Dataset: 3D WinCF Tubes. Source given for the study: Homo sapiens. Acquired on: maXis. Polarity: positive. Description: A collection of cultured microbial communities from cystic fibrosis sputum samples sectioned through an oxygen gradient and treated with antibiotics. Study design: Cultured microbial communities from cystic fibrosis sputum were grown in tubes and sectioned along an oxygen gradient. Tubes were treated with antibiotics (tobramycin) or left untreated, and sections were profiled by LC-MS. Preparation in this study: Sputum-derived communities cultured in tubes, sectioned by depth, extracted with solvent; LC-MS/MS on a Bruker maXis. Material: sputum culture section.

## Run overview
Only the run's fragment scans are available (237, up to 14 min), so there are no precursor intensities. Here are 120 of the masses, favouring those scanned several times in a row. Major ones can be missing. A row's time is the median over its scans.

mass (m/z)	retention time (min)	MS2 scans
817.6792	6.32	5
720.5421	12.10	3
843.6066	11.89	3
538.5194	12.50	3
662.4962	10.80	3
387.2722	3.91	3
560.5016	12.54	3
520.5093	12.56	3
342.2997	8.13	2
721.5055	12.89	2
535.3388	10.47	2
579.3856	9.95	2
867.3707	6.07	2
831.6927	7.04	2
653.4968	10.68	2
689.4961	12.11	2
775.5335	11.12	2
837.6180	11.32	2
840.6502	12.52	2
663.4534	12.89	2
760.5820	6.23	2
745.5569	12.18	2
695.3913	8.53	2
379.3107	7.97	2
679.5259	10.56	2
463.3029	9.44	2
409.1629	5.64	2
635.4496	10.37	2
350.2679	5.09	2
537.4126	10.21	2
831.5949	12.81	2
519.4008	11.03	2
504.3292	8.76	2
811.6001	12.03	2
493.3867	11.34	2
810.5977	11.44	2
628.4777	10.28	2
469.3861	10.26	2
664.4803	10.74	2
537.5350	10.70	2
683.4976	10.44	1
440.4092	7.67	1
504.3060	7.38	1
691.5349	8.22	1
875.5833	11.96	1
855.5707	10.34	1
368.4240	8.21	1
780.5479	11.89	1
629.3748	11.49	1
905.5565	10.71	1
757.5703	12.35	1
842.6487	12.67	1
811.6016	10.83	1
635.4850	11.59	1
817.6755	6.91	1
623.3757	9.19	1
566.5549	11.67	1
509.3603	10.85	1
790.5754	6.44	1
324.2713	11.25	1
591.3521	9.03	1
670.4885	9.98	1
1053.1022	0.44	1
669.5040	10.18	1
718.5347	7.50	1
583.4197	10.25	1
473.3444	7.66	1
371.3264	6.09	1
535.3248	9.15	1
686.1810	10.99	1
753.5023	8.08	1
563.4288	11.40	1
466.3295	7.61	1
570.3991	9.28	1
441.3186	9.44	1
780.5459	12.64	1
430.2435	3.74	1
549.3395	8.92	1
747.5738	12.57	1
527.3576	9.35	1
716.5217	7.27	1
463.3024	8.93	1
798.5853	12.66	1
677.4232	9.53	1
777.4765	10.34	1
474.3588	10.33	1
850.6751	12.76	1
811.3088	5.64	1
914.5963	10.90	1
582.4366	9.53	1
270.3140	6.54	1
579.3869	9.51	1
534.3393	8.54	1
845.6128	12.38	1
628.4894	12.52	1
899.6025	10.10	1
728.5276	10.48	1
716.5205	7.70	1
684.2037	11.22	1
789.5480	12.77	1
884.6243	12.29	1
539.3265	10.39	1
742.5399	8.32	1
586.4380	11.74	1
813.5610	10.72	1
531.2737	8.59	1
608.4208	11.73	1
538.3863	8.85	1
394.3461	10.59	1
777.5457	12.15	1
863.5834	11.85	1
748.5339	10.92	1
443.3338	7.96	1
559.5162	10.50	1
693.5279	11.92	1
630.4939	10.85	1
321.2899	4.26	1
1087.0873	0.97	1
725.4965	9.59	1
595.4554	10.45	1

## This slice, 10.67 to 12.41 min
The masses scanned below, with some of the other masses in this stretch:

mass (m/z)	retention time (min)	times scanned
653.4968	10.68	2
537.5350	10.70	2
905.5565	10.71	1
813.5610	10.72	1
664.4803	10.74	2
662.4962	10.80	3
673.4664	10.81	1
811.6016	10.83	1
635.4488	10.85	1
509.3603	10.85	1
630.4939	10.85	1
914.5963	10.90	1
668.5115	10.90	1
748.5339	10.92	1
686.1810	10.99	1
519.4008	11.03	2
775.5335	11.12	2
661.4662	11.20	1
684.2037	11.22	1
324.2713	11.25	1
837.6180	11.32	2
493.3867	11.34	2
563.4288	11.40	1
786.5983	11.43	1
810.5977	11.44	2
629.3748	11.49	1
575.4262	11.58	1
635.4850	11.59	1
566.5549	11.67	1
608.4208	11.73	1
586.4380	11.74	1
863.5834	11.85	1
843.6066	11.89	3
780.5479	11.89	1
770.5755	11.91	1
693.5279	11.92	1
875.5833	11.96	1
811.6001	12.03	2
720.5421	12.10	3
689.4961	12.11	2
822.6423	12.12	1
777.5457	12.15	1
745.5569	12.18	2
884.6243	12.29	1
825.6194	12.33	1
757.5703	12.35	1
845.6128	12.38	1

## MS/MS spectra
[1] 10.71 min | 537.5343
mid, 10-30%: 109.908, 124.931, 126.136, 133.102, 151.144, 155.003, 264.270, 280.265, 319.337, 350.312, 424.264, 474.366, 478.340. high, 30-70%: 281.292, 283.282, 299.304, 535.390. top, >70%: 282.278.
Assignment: Tentative composition C34H69N2O2+.

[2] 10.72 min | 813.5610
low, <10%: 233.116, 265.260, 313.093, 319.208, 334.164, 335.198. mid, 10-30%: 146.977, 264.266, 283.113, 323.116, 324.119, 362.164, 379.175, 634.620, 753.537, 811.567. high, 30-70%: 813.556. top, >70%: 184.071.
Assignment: Precursor loses C2H4O2 to 753.537. No confident formula. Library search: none.

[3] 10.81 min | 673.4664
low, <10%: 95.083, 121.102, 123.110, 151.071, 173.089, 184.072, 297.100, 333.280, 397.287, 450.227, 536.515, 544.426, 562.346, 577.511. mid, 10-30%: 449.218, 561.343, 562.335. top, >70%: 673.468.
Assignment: Tentative composition C40H65O8+. This scan alone may not settle the call.

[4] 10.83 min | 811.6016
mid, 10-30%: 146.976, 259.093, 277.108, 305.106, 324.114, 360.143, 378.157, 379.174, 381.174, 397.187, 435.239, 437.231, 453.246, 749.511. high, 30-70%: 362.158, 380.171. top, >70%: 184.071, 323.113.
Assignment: Tentative composition C45H84N2O8P+. This scan alone may not settle the call.

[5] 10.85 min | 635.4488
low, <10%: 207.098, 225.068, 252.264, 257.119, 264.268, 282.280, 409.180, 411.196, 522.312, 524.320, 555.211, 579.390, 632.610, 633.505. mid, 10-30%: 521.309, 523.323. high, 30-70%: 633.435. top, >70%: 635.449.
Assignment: Tentative composition C35H64NaO8+. Another ion of the same compound would help confirm this.

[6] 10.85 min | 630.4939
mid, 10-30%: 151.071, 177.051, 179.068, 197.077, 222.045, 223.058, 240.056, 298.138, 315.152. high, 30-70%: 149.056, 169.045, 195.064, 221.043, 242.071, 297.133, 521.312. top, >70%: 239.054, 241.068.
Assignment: Tentative composition C35H68NO8+.

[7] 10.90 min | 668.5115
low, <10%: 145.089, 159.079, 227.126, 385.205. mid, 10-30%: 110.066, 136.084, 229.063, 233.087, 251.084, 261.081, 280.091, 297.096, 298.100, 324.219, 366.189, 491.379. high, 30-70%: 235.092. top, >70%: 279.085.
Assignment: No confident formula. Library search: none.

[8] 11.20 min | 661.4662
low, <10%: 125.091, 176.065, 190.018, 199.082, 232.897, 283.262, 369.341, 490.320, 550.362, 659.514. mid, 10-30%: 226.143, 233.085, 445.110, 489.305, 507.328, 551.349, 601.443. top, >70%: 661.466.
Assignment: Precursor loses C2H4O2 to 601.443. Tentative composition C37H66NaO8+. Another ion of the same compound would help confirm this.

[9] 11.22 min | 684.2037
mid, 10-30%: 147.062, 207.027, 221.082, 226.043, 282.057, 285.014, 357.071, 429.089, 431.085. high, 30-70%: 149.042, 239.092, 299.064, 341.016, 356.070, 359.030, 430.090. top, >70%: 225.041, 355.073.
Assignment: Likely siloxane background ion. This scan alone may not settle the call.

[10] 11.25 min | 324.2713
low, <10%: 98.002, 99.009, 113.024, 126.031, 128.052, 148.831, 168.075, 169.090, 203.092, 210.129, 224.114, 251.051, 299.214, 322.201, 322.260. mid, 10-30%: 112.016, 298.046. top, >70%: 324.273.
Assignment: Low-mass fragments fit 113.024 C5H5O3+, 99.009 C4H3O3+. No confident formula. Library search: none.

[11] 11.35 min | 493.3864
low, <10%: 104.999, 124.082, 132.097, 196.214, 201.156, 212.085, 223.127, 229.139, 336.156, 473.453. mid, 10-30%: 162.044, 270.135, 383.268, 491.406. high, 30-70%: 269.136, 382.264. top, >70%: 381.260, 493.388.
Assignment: Likely formula C28H54O5 ([M+Na]+, ion C28H54NaO5+). This scan alone may not settle the call.
Structure candidates for C28H54O5 [M+Na]+, most likely first: 2-ethylhexyl 6-[6-(2-ethylhexoxy)-6-oxohexoxy]hexanoate, CCCCC(CC)COC(=O)CCCCCOCCCCCC(=O)OCC(CC)CCCC: 17%; not listed: 83%

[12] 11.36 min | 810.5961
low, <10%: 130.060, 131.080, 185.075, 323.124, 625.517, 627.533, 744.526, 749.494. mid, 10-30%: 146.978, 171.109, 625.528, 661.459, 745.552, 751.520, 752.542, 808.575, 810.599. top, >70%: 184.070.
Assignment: Precursor loses C3H9N to 751.520. Assigned ions: 751.520 C43H76O8P+, 744.526 C44H75NO6P+, 627.533 C41H71O4+. Tentative composition C46H85NO8P+.

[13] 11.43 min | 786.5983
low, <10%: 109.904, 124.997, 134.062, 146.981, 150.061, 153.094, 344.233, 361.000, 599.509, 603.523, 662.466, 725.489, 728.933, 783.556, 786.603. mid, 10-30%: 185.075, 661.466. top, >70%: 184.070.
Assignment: Composition C44H85NO8P+; not identified further. This scan alone may not settle the call.

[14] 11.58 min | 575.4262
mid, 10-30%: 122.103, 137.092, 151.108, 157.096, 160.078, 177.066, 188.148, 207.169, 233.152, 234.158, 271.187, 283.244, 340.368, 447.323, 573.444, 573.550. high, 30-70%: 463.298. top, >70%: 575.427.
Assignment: Tentative composition C33H60NaO6+. This scan alone may not settle the call.

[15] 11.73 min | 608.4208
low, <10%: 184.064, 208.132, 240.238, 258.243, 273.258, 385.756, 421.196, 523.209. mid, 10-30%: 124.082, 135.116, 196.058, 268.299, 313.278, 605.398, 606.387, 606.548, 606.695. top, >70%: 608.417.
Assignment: Tentative composition C36H60NNaO3P+. Another ion of the same compound would help confirm this.

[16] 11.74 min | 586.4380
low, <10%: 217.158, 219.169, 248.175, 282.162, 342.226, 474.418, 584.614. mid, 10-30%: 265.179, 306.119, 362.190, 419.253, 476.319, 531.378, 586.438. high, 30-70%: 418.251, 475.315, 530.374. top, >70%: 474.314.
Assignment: Precursor loses C4H8 to 530.374. Tentative composition C38H56N3O2+. This scan alone may not settle the call.

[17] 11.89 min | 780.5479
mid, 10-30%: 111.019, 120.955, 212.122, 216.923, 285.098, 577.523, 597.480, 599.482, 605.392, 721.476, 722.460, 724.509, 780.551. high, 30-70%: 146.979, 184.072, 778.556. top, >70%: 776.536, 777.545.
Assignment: Precursor loses C3H9N to 721.476. Tentative composition C42H80NNaO8P+. This scan alone may not settle the call.

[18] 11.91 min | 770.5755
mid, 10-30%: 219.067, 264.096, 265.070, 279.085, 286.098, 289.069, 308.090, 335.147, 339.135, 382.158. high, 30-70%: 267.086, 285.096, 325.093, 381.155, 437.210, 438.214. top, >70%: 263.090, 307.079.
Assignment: Tentative composition C43H81NO8P+. Another ion of the same compound would help confirm this.

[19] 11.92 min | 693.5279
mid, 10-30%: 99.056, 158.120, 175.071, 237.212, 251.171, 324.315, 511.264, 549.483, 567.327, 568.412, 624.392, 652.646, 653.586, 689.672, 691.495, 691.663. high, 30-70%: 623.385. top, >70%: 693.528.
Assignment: Low-mass fragments fit 99.056 C4H7N2O+. No confident formula. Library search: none.

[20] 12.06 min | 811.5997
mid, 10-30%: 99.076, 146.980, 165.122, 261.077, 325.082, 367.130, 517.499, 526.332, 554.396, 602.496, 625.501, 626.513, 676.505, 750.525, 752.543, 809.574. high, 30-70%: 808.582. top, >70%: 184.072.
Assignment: Tentative composition C46H85NO8P+. What was isolated is the M+1 isotope of that ion.

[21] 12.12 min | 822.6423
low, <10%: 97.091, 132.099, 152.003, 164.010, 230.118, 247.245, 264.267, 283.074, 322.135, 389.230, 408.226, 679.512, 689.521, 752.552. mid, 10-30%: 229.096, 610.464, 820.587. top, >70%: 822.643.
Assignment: Tentative composition C46H89NNaO9+. Another ion of the same compound would help confirm this.

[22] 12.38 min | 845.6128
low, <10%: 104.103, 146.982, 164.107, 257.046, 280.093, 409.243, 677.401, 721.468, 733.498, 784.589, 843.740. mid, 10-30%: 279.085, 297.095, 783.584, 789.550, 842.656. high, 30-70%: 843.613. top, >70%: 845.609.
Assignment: Precursor loses C4H8 to 789.550. Tentative composition C48H86NaO10+. Another ion of the same compound would help confirm this.

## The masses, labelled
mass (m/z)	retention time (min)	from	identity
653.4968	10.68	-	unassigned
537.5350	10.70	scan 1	tentatively C34H69N2O2+
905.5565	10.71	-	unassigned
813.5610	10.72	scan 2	unassigned
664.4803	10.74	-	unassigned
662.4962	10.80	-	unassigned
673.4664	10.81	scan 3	tentatively C40H65O8+
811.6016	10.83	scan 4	tentatively C45H84N2O8P+
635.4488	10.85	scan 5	tentatively C35H64NaO8+
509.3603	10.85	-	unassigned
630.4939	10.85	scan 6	tentatively C35H68NO8+
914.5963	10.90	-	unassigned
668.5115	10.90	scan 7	unassigned
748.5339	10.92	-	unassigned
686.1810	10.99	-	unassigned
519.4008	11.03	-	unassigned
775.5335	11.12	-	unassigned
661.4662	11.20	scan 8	tentatively C37H66NaO8+
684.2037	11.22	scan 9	probably a siloxane background ion
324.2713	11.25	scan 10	unassigned
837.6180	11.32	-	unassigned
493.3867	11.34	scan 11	probably C28H54O5 [M+Na]+
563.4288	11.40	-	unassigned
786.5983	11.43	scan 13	probably C44H85NO8P+
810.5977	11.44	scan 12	tentatively C46H85NO8P+
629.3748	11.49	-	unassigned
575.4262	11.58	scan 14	tentatively C33H60NaO6+
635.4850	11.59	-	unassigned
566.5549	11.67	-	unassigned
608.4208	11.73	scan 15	tentatively C36H60NNaO3P+
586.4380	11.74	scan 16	tentatively C38H56N3O2+
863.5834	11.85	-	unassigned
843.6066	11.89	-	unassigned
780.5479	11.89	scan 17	tentatively C42H80NNaO8P+
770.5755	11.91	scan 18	tentatively C43H81NO8P+
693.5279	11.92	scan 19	unassigned
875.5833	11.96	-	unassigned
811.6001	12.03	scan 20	perhaps an isotope peak of C46H85NO8P+
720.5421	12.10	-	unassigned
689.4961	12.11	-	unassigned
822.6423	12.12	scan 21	tentatively C46H89NNaO9+
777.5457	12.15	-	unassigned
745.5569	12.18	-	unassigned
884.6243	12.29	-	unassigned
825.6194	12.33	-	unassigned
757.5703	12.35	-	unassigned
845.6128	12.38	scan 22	tentatively C48H86NaO10+